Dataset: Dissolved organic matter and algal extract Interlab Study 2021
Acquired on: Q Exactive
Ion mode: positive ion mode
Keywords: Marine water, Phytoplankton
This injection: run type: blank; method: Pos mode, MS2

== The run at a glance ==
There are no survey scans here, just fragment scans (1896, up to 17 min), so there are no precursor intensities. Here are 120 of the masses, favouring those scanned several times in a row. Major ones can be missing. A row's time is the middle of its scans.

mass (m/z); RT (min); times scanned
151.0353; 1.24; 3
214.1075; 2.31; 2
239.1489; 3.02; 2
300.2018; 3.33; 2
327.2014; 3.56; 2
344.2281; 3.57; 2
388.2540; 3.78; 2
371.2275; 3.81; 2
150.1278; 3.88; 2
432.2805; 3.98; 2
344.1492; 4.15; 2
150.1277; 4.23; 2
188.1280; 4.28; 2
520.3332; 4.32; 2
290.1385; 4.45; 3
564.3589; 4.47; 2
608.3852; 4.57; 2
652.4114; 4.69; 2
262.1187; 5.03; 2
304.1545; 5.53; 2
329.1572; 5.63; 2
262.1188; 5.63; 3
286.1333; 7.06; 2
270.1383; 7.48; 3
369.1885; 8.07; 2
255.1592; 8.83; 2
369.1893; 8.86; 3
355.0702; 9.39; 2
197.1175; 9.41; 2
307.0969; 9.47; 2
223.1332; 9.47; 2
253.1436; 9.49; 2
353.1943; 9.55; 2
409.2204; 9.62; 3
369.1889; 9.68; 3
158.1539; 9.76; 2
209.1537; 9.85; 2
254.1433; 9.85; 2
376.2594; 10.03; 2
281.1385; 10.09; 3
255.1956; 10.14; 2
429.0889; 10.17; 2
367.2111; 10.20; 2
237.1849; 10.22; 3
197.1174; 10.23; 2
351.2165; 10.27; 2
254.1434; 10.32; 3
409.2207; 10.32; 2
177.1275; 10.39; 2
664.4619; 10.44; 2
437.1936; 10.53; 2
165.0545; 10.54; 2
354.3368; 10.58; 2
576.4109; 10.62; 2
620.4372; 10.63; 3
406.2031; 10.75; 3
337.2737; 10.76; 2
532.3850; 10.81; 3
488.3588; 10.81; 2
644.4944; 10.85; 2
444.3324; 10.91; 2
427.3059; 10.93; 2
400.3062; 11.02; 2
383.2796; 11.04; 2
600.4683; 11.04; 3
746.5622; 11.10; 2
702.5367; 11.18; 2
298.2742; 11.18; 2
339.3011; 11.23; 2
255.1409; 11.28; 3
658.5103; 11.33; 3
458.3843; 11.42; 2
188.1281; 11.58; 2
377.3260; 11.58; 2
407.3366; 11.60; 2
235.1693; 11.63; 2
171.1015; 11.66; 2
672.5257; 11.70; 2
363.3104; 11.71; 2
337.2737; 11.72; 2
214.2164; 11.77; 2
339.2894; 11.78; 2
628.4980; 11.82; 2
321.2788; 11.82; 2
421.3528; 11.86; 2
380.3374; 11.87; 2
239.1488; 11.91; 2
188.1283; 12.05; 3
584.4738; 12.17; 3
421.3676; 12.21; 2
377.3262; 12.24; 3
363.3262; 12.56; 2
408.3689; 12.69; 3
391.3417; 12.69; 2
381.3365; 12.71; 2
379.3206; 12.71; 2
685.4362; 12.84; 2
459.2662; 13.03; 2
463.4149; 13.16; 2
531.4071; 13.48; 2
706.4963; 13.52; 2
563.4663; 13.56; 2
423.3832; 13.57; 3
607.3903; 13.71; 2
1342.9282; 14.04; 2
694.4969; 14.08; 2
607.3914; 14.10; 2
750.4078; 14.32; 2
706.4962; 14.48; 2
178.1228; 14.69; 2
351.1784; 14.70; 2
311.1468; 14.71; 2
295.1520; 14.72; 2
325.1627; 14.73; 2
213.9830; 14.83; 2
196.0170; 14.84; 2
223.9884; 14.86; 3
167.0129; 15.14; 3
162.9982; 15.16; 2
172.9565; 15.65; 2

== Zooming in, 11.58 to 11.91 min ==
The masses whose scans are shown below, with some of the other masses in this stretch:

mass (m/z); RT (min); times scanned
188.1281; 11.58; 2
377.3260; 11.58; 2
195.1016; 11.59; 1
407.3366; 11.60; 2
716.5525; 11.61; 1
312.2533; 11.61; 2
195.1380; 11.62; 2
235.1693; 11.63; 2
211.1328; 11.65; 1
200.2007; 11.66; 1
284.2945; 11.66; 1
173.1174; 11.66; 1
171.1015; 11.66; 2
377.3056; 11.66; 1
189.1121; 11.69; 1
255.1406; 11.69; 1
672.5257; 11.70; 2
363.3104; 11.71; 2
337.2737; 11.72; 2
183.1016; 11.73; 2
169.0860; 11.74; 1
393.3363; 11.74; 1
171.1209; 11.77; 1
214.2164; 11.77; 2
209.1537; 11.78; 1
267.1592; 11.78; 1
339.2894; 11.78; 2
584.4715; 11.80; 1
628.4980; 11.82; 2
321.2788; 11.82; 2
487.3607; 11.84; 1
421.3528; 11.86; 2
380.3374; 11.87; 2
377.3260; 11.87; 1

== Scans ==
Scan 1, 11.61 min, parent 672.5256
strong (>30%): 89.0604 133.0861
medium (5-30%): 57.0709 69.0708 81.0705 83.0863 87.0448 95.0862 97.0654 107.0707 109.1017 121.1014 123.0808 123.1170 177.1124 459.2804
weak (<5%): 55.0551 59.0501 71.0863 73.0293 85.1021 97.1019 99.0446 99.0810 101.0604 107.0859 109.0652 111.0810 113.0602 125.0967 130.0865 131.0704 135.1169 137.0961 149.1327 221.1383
Likely formula C34H70O11 ([M+NH4]+, ion C34H74NO11+). Confidence 0.85. Class: Organooxygen compounds.
Chance of each structure for C34H70O11 [M+NH4]+: CCCCCCCCCCCCCCOCCOCCOCCOCCOCCOCCOCCOCCOCCOCCO (28%); CCCCCCCCCCCCC(C)OCCOCCOCCOCCOCCOCCOCCOCCOCCOCCO (in silico) (5%); other (67%)
Peak formulas, by exact mass: 459.2804 C20H43O11+; 177.1124 C8H17O4+; 149.1327 C11H17+; 133.0861 C6H13O3+; 109.1017 C8H13+; 107.0859 C8H11+; 107.0707 C4H11O3+; 99.0446 C5H7O2+; 97.0654 C6H9O+; 95.0862 C7H11+; 89.0604 C4H9O2+; 87.0448 C4H7O2+; 83.0863 C6H11+; 81.0705 C6H9+; 69.0708 C5H9+; 57.0709 C4H9+

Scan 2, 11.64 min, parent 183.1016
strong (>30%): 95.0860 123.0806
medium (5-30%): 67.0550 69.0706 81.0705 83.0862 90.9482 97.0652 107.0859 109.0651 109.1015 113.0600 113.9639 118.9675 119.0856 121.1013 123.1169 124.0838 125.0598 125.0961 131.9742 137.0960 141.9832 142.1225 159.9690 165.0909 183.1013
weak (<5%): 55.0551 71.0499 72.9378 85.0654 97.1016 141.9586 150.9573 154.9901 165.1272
Likely formula C10H14O3 ([M+H]+, ion C10H15O3+). Confidence 0.84.
Peak formulas, by exact mass: 183.1013 C10H15O3+ precursor; 165.0909 C10H13O2+ (H2O lost); 125.0598 C7H9O2+ (C3H6O lost); 119.0856 C9H11+ (CH2O2 + H2O lost); 113.0600 C6H9O2+ (C4H6O lost); 109.1015 C8H13+ (C2H2O3 lost); 109.0651 C7H9O+ (C3H6O2 lost); 107.0859 C8H11+ (C2H4O3 lost); 97.1016 C7H13+ (C3H2O3 lost); 97.0652 C6H9O+ (C4H6O2 lost); 95.0860 C7H11+ (C3H4O3 lost); 85.0654 C5H9O+ (C5H6O2 lost); 83.0862 C6H11+; 81.0705 C6H9+; 71.0499 C4H7O+; 69.0706 C5H9+; 67.0550 C5H7+; 55.0551 C4H7+

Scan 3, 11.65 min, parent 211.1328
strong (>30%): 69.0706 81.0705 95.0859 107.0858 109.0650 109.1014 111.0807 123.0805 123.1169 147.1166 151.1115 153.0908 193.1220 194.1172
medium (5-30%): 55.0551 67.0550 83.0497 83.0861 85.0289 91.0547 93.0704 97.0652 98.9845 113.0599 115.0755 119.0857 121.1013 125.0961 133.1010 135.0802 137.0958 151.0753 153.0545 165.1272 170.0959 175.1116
Likely formula C12H18O3 ([M+H]+, ion C12H19O3+). Confidence 0.85.
Chance of each structure for C12H18O3 [M+H]+: Jasmonic acid, CCC=CCC1C(=O)CCC1CC(=O)O (12%); 2,5,5-trimethyl-2-(2-oxopropyl)cyclohexane-1,3-dione, CC(=O)CC1(C)C(=O)CC(C)(C)CC1=O (3%); other (85%)
Peak formulas, by exact mass: 193.1220 C12H17O2+ (H2O lost); 175.1116 C12H15O+ (2 H2O lost); 165.1272 C11H17O+ (CH2O2 lost); 153.0908 C9H13O2+ (C3H6O lost); 153.0545 C8H9O3+ (C4H10 lost); 151.1115 C10H15O+ (C2H4O2 lost); 151.0753 C9H11O2+ (C3H8O lost); 147.1166 C11H15+ (CH2O2 + H2O lost); 135.0802 C9H11O+ (C3H8O2 lost); 133.1010 C10H13+ (C2H6O3 lost); 119.0857 C9H11+ (C3H8O3 lost); 115.0755 C6H11O2+ (C6H8O lost); 113.0599 C6H9O2+ (C6H10O lost); 111.0807 C7H11O+; 109.1014 C8H13+; 109.0650 C7H9O+; 107.0858 C8H11+; 97.0652 C6H9O+; 95.0859 C7H11+; 93.0704 C7H9+; 91.0547 C7H7+; 85.0289 C4H5O2+; 83.0861 C6H11+; 83.0497 C5H7O+; 81.0705 C6H9+; 69.0706 C5H9+; 67.0550 C5H7+; 55.0551 C4H7+

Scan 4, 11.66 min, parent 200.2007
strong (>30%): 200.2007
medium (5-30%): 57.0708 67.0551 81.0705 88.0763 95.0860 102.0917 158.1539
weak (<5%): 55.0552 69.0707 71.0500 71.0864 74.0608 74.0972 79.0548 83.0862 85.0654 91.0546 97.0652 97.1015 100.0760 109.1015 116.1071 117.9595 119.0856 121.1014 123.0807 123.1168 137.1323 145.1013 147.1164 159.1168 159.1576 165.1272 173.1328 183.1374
Likely formula C12H25NO ([M+H]+, ion C12H26NO+). Confidence 0.78.
Peak formulas, by exact mass: 200.2007 C12H26NO+ precursor; 158.1539 C9H20NO+ (C3H6 lost); 137.1323 C10H17+; 116.1071 C6H14NO+ (C6H12 lost); 109.1015 C8H13+; 102.0917 C5H12NO+ (C7H14 lost); 100.0760 C5H10NO+; 97.1015 C7H13+; 97.0652 C6H9O+; 95.0860 C7H11+; 88.0763 C4H10NO+; 85.0654 C5H9O+; 83.0862 C6H11+; 81.0705 C6H9+; 79.0548 C6H7+; 74.0972 C4H12N+; 74.0608 C3H8NO+; 71.0864 C5H11+; 71.0500 C4H7O+; 69.0707 C5H9+; 67.0551 C5H7+; 57.0708 C4H9+; 55.0552 C4H7+

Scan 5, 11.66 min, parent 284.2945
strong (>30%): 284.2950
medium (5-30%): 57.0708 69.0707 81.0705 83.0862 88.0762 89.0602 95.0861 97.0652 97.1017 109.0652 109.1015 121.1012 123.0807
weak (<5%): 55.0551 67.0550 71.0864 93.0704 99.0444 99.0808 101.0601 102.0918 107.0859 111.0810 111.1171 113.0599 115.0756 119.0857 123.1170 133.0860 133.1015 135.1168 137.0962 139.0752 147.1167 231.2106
Likely formula C18H37NO ([M+H]+, ion C18H38NO+). Confidence 0.77.
Peak formulas, by exact mass: 284.2950 C18H38NO+ precursor; 111.1171 C8H15+; 111.0810 C7H11O+; 109.1015 C8H13+; 107.0859 C8H11+; 102.0918 C5H12NO+; 99.0808 C6H11O+; 97.1017 C7H13+; 97.0652 C6H9O+; 95.0861 C7H11+; 93.0704 C7H9+; 88.0762 C4H10NO+; 83.0862 C6H11+; 81.0705 C6H9+; 71.0864 C5H11+; 69.0707 C5H9+; 67.0550 C5H7+; 57.0708 C4H9+; 55.0551 C4H7+

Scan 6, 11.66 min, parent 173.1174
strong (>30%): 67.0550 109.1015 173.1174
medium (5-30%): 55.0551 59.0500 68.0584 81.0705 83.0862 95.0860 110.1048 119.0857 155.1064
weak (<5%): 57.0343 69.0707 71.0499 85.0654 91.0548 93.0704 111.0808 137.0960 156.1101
Level 3: related to FA 9:2, with +H2O (+18.0106 Da). That gives C9H17O3+. Most simply water added: a hydrated form, or a less dehydrated ion of the same compound, position undetermined. The link is tentative.
Peak formulas, by exact mass: 173.1174 C9H17O3+ precursor; 155.1064 C9H15O2+ (H2O lost); 119.0857 C9H11+ (3 H2O lost); 111.0808 C7H11O+ (C2H6O2 lost); 109.1015 C8H13+ (CH2O2 + H2O lost); 95.0860 C7H11+ (C2H6O3 lost); 93.0704 C7H9+; 91.0548 C7H7+; 85.0654 C5H9O+ (C4H8O2 lost); 83.0862 C6H11+ (C3H6O3 lost); 81.0705 C6H9+ (C3H8O3 lost); 71.0499 C4H7O+; 69.0707 C5H9+; 67.0550 C5H7+; 59.0500 C3H7O+; 57.0343 C3H5O+; 55.0551 C4H7+

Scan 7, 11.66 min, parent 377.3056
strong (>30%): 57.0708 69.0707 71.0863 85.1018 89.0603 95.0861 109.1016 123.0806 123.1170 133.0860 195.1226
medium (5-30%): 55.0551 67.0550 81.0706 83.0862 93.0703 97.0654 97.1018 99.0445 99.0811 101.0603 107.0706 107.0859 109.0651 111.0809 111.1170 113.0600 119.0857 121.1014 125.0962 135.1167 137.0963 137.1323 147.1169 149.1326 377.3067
Tentative composition C24H41O3+. This spectrum alone may not be enough to confirm it. Confidence 0.61.
Peak formulas, by exact mass: 377.3067 C24H41O3+ precursor; 149.1326 C11H17+; 147.1169 C11H15+; 137.1323 C10H17+; 119.0857 C9H11+; 113.0600 C6H9O2+; 111.1170 C8H15+; 111.0809 C7H11O+; 109.1016 C8H13+; 109.0651 C7H9O+; 107.0859 C8H11+; 107.0706 C4H11O3+; 101.0603 C5H9O2+; 99.0811 C6H11O+; 99.0445 C5H7O2+; 97.1018 C7H13+; 97.0654 C6H9O+; 95.0861 C7H11+; 93.0703 C7H9+; 85.1018 C6H13+; 83.0862 C6H11+; 81.0706 C6H9+; 71.0863 C5H11+; 69.0707 C5H9+; 67.0550 C5H7+; 57.0708 C4H9+; 55.0551 C4H7+

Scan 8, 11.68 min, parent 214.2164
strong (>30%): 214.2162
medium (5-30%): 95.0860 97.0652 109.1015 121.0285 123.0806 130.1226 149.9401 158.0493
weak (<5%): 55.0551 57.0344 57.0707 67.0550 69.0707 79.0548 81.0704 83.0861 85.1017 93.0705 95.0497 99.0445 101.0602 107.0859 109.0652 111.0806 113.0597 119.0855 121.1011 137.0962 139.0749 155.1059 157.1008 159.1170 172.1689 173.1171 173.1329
Likely formula C13H27NO ([M+H]+, ion C13H28NO+). Confidence 0.75.
Peak formulas, by exact mass: 214.2162 C13H28NO+ precursor; 172.1689 C10H22NO+ (C3H6 lost); 130.1226 C7H16NO+ (C6H12 lost); 111.0806 C7H11O+; 109.1015 C8H13+; 107.0859 C8H11+; 97.0652 C6H9O+; 95.0860 C7H11+; 93.0705 C7H9+; 85.1017 C6H13+; 83.0861 C6H11+; 81.0704 C6H9+; 79.0548 C6H7+; 69.0707 C5H9+; 67.0550 C5H7+; 57.0707 C4H9+; 57.0344 C3H5O+; 55.0551 C4H7+

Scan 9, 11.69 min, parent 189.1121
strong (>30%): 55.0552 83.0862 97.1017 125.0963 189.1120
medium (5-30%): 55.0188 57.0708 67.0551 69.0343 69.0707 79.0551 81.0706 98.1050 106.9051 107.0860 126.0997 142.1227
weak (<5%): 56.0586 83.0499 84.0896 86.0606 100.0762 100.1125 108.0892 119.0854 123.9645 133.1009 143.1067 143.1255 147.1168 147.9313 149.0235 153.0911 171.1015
Likely formula C9H16O4 ([M+H]+, ion C9H17O4+). Confidence 0.96. Class: Fatty Acyls.
Chance of each structure for C9H16O4 [M+H]+: Azelaic acid, O=C(O)CCCCCCCC(=O)O (50%); 3-ethylheptanedioic acid, CCC(CCCC(=O)O)CC(=O)O (3%); 3,4-dimethylheptanedioic acid, CC(CCC(=O)O)C(C)CC(=O)O (3%); other (44%)
Peak formulas, by exact mass: 189.1120 C9H17O4+ precursor; 143.1067 C8H15O2+ (CH2O2 lost); 107.0860 C8H11+; 97.1017 C7H13+ (C2H4O4 lost); 83.0862 C6H11+; 81.0706 C6H9+; 79.0551 C6H7+; 69.0707 C5H9+; 69.0343 C4H5O+; 67.0551 C5H7+; 57.0708 C4H9+; 55.0552 C4H7+; 55.0188 C3H3O+

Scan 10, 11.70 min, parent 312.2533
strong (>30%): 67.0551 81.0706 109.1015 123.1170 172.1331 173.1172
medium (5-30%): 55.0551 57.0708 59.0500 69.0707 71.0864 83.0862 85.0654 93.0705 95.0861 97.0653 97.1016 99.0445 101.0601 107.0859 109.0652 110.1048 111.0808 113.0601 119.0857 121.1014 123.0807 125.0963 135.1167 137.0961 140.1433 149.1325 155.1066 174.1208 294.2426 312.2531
The ion is C18H34NO3+. Confidence 1.00.
Peak formulas, by exact mass: 312.2531 C18H34NO3+ precursor; 294.2426 C18H32NO2+ (H2O lost); 173.1172 C9H17O3+; 172.1331 C9H18NO2+; 155.1066 C9H15O2+; 149.1325 C11H17+; 119.0857 C9H11+; 113.0601 C6H9O2+; 111.0808 C7H11O+; 109.1015 C8H13+; 109.0652 C7H9O+; 107.0859 C8H11+; 101.0601 C5H9O2+; 99.0445 C5H7O2+; 97.1016 C7H13+; 97.0653 C6H9O+; 95.0861 C7H11+; 93.0705 C7H9+; 85.0654 C5H9O+; 83.0862 C6H11+; 81.0706 C6H9+; 71.0864 C5H11+; 69.0707 C5H9+; 67.0551 C5H7+; 59.0500 C3H7O+; 57.0708 C4H9+; 55.0551 C4H7+

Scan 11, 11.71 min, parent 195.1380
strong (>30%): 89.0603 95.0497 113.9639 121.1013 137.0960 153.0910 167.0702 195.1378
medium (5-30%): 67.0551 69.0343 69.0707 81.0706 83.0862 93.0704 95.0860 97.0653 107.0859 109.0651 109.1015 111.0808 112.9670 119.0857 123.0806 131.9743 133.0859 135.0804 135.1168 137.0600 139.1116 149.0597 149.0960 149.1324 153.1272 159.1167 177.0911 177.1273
Likely formula C12H18O2 ([M+H]+, ion C12H19O2+). Confidence 0.82.
Peak formulas, by exact mass: 195.1378 C12H19O2+ precursor; 177.1273 C12H17O+ (H2O lost); 159.1167 C12H15+ (2 H2O lost); 153.1272 C10H17O+ (C2H2O lost); 153.0910 C9H13O2+ (C3H6 lost); 149.1324 C11H17+ (CH2O2 lost); 149.0960 C10H13O+ (C2H6O lost); 139.1116 C9H15O+ (C3H4O lost); 137.0600 C8H9O2+ (C4H10 lost); 135.0804 C9H11O+ (C3H8O lost); 119.0857 C9H11+ (C3H8O2 lost); 111.0808 C7H11O+ (C5H8O lost); 109.1015 C8H13+ (C4H6O2 lost); 109.0651 C7H9O+ (C5H10O lost); 107.0859 C8H11+ (C4H8O2 lost); 97.0653 C6H9O+ (C6H10O lost); 95.0860 C7H11+; 95.0497 C6H7O+; 93.0704 C7H9+; 83.0862 C6H11+; 81.0706 C6H9+; 69.0707 C5H9+; 69.0343 C4H5O+; 67.0551 C5H7+

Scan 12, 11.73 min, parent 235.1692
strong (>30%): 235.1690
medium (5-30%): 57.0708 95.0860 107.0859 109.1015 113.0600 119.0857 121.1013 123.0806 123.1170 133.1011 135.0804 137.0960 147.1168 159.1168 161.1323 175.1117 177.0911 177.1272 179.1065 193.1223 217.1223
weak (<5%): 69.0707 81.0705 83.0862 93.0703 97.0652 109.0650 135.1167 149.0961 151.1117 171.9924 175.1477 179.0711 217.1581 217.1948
Likely formula C15H22O2 ([M+H]+, ion C15H23O2+). Confidence 0.73.
Chance of each structure for C15H22O2 [M+H]+: 3,5-Ditert-butyl-4-hydroxybenzaldehyde, CC(C)(C)c1cc(C=O)cc(C(C)(C)C)c1O (9%); 3,5-Di-tert-butylsalicylaldehyde, CC(C)(C)c1cc(C=O)c(O)c(C(C)(C)C)c1 (5%); other (86%)
Peak formulas, by exact mass: 235.1690 C15H23O2+ precursor; 217.1581 C15H21O+ (H2O lost); 193.1223 C12H17O2+ (C3H6 lost); 179.1065 C11H15O2+ (C4H8 lost); 177.1272 C12H17O+ (C3H6O lost); 177.0911 C11H13O2+ (C4H10 lost); 175.1477 C13H19+ (C2H4O2 lost); 175.1117 C12H15O+ (C3H8O lost); 161.1323 C12H17+ (C3H6O2 lost); 159.1168 C12H15+ (C3H8O2 lost); 151.1117 C10H15O+ (C5H8O lost); 149.0961 C10H13O+ (C5H10O lost); 147.1168 C11H15+ (C4H8O2 lost); 135.0804 C9H11O+; 133.1011 C10H13+; 119.0857 C9H11+; 113.0600 C6H9O2+; 109.1015 C8H13+; 109.0650 C7H9O+; 107.0859 C8H11+; 97.0652 C6H9O+; 95.0860 C7H11+; 93.0703 C7H9+; 83.0862 C6H11+; 81.0705 C6H9+; 69.0707 C5H9+; 57.0708 C4H9+

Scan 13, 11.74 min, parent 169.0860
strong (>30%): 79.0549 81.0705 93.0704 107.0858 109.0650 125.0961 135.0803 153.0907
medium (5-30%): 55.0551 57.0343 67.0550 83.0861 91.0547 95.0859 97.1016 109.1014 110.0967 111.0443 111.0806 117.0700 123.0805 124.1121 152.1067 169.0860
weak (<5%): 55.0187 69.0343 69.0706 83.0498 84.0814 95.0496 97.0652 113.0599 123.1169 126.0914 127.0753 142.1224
The ion is C9H13O3+. Confidence 0.99.
Peak formulas, by exact mass: 169.0860 C9H13O3+ precursor; 127.0753 C7H11O2+ (C2H2O lost); 111.0806 C7H11O+ (C2H2O2 lost); 111.0443 C6H7O2+ (C3H6O lost); 109.0650 C7H9O+ (C2H4O2 lost); 107.0858 C8H11+ (CH2O3 lost); 97.1016 C7H13+ (C2O3 lost); 95.0859 C7H11+ (C2H2O3 lost); 95.0496 C6H7O+ (C3H6O2 lost); 93.0704 C7H9+ (C2H4O3 lost); 91.0547 C7H7+ (C2H6O3 lost); 83.0861 C6H11+ (C3H2O3 lost); 81.0705 C6H9+ (C3H4O3 lost); 79.0549 C6H7+ (C3H6O3 lost); 69.0706 C5H9+; 67.0550 C5H7+; 57.0343 C3H5O+; 55.0551 C4H7+; 55.0187 C3H3O+

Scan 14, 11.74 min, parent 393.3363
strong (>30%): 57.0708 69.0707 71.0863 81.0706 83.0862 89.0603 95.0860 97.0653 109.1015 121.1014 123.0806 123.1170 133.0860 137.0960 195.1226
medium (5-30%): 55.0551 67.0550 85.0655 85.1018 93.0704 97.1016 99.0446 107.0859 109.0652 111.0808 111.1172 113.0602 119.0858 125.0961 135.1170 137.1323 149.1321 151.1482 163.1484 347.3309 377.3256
Tentative composition C25H45O3+. Confidence 0.82.
Peak formulas, by exact mass: 347.3309 C24H43O+ (CH2O2 lost); 163.1484 C12H19+; 151.1482 C11H19+; 149.1321 C11H17+; 137.1323 C10H17+; 119.0858 C9H11+; 113.0602 C6H9O2+; 111.1172 C8H15+; 111.0808 C7H11O+; 109.1015 C8H13+; 109.0652 C7H9O+; 107.0859 C8H11+; 99.0446 C5H7O2+; 97.1016 C7H13+; 97.0653 C6H9O+; 95.0860 C7H11+; 93.0704 C7H9+; 85.1018 C6H13+; 85.0655 C5H9O+; 83.0862 C6H11+; 81.0706 C6H9+; 71.0863 C5H11+; 69.0707 C5H9+; 67.0550 C5H7+; 57.0708 C4H9+; 55.0551 C4H7+

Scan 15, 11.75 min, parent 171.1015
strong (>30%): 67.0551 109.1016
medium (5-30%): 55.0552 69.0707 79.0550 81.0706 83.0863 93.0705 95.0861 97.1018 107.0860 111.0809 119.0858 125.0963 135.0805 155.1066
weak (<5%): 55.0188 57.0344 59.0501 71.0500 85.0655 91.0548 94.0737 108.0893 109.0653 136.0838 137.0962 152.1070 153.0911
Comes out with scan 9, and the two masses fit one molecule, C9H16O4, as [M+H]+ there and [M+H-H2O]+ here. So this ion is probably C9H15O3+.
Peak formulas, by exact mass: 153.0911 C9H13O2+ (H2O lost); 135.0805 C9H11O+ (2 H2O lost); 111.0809 C7H11O+ (C2H4O2 lost); 109.1016 C8H13+ (CH2O3 lost); 109.0653 C7H9O+ (C2H6O2 lost); 107.0860 C8H11+ (CH2O2 + H2O lost); 95.0861 C7H11+ (C2H4O3 lost); 93.0705 C7H9+ (C2H6O3 lost); 91.0548 C7H7+; 85.0655 C5H9O+ (C4H6O2 lost); 83.0863 C6H11+ (C3H4O3 lost); 81.0706 C6H9+ (C3H6O3 lost); 79.0550 C6H7+ (C3H8O3 lost); 71.0500 C4H7O+; 69.0707 C5H9+; 67.0551 C5H7+; 59.0501 C3H7O+; 57.0344 C3H5O+; 55.0552 C4H7+

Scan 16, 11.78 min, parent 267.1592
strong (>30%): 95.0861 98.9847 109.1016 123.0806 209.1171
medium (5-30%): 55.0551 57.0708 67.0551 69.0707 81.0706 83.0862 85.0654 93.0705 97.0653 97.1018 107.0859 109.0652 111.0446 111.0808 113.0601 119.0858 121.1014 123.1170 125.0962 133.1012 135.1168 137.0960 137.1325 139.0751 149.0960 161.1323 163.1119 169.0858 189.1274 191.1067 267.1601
The ion is C15H23O4+. Confidence 0.99.
Peak formulas, by exact mass: 267.1601 C15H23O4+ precursor; 209.1171 C12H17O3+ (C3H6O lost); 191.1067 C12H15O2+ (C3H8O2 lost); 189.1274 C13H17O+ (C2H6O3 lost); 169.0858 C9H13O3+ (C6H10O lost); 163.1119 C11H15O+; 161.1323 C12H17+; 149.0960 C10H13O+; 139.0751 C8H11O2+; 137.1325 C10H17+; 133.1012 C10H13+; 119.0858 C9H11+; 113.0601 C6H9O2+; 111.0808 C7H11O+; 111.0446 C6H7O2+; 109.1016 C8H13+; 109.0652 C7H9O+; 107.0859 C8H11+; 97.1018 C7H13+; 97.0653 C6H9O+; 95.0861 C7H11+; 93.0705 C7H9+; 85.0654 C5H9O+; 83.0862 C6H11+; 81.0706 C6H9+; 69.0707 C5H9+; 67.0551 C5H7+; 57.0708 C4H9+; 55.0551 C4H7+

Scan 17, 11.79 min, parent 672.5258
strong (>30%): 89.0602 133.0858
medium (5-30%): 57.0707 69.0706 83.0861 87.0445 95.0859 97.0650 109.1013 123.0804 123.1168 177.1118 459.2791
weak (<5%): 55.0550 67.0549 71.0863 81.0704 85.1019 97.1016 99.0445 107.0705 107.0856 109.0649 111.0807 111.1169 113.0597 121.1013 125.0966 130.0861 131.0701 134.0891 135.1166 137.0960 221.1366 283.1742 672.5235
Likely formula C34H70O11 ([M+NH4]+, ion C34H74NO11+). Confidence 0.87. Class: Organooxygen compounds.
Chance of each structure for C34H70O11 [M+NH4]+: CCCCCCCCCCCCCCOCCOCCOCCOCCOCCOCCOCCOCCOCCOCCO (28%); CCCCCCCCCCCCC(C)OCCOCCOCCOCCOCCOCCOCCOCCOCCOCCO (in silico) (5%); other (67%)
Peak formulas, by exact mass: 672.5235 C34H74NO11+ precursor; 459.2791 C20H43O11+; 177.1118 C8H17O4+; 133.0858 C6H13O3+; 109.1013 C8H13+; 107.0705 C4H11O3+; 99.0445 C5H7O2+; 97.0650 C6H9O+; 95.0859 C7H11+; 89.0602 C4H9O2+; 87.0445 C4H7O2+; 83.0861 C6H11+; 81.0704 C6H9+; 69.0706 C5H9+; 57.0707 C4H9+

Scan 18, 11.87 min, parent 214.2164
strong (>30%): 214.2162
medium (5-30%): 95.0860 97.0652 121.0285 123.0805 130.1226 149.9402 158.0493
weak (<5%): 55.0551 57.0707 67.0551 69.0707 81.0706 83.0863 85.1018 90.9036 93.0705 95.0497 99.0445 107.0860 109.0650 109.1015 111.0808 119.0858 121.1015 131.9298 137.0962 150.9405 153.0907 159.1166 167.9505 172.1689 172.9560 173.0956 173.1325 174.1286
Likely formula C13H27NO ([M+H]+, ion C13H28NO+). Confidence 0.97.
Peak formulas, by exact mass: 214.2162 C13H28NO+ precursor; 172.1689 C10H22NO+ (C3H6 lost); 130.1226 C7H16NO+ (C6H12 lost); 111.0808 C7H11O+; 109.1015 C8H13+; 107.0860 C8H11+; 97.0652 C6H9O+; 95.0860 C7H11+; 93.0705 C7H9+; 85.1018 C6H13+; 83.0863 C6H11+; 81.0706 C6H9+; 69.0707 C5H9+; 67.0551 C5H7+; 57.0707 C4H9+; 55.0551 C4H7+

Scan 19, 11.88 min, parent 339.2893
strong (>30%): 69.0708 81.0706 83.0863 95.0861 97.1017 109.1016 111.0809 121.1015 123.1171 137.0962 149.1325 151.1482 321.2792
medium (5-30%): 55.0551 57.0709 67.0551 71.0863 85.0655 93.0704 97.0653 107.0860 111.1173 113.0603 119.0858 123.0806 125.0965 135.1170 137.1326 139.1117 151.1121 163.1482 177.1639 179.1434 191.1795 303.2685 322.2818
The ion is C21H39O3+. Confidence 1.00.
Peak formulas, by exact mass: 321.2792 C21H37O2+ (H2O lost); 303.2685 C21H35O+ (2 H2O lost); 191.1795 C14H23+; 179.1434 C12H19O+; 177.1639 C13H21+; 163.1482 C12H19+; 151.1482 C11H19+; 151.1121 C10H15O+; 149.1325 C11H17+; 139.1117 C9H15O+; 137.1326 C10H17+; 119.0858 C9H11+; 113.0603 C6H9O2+; 111.1173 C8H15+; 111.0809 C7H11O+; 109.1016 C8H13+; 107.0860 C8H11+; 97.1017 C7H13+; 97.0653 C6H9O+; 95.0861 C7H11+; 93.0704 C7H9+; 85.0655 C5H9O+; 83.0863 C6H11+; 81.0706 C6H9+; 71.0863 C5H11+; 69.0708 C5H9+; 67.0551 C5H7+; 57.0709 C4H9+; 55.0551 C4H7+

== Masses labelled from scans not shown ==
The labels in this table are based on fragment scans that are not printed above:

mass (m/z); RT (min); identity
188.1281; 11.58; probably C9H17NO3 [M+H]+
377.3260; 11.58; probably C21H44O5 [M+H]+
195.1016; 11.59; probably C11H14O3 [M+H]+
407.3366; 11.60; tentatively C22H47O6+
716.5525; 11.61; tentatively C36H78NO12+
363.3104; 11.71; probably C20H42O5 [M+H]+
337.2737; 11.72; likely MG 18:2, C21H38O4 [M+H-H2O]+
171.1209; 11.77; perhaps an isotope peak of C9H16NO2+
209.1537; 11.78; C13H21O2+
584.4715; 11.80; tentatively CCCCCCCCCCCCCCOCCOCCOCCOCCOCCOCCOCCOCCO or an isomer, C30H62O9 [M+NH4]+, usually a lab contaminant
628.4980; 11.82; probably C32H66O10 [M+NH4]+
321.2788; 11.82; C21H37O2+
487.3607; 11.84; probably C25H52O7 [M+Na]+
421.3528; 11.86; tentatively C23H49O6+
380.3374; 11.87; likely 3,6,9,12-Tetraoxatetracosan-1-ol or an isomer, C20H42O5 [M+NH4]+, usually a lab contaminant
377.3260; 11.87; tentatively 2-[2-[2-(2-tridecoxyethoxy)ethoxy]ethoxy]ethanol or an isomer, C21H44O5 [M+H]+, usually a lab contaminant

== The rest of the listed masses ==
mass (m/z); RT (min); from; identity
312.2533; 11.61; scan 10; C18H34NO3+, in a PEG-type series, so probably a contaminant
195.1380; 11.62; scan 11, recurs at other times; probably C12H18O2 [M+H]+ (perhaps background, or a peak's tail)
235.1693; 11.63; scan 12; probably C15H22O2 [M+H]+
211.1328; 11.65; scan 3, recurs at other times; probably C12H18O3 [M+H]+ (perhaps background, or a peak's tail)
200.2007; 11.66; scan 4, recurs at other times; probably C12H25NO [M+H]+ (perhaps background, or a peak's tail)
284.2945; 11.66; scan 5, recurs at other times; probably C18H37NO [M+H]+ (perhaps background, or a peak's tail)
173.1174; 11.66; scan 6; C9H17O3+
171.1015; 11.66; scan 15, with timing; probably [M+H-H2O]+ of the molecule that gives 189.1121 (C9H16O4)
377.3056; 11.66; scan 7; tentatively C24H41O3+
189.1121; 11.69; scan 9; probably C9H16O4 [M+H]+
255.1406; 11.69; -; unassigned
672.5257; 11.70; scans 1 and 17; probably C34H70O11 [M+NH4]+
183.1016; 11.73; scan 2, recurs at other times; probably C10H14O3 [M+H]+ (perhaps background, or a peak's tail)
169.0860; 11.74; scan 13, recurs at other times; C9H13O3+ (perhaps background, or a peak's tail)
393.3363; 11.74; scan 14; tentatively C25H45O3+
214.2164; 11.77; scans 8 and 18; probably C13H27NO [M+H]+
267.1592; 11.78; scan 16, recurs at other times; C15H23O4+ (perhaps background, or a peak's tail)
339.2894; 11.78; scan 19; C21H39O3+

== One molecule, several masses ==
- At 11.69 min, 2 masses probably come from one molecule, C9H16O4: 189.1121 [M+H]+ and 171.1015 [M+H-H2O]+.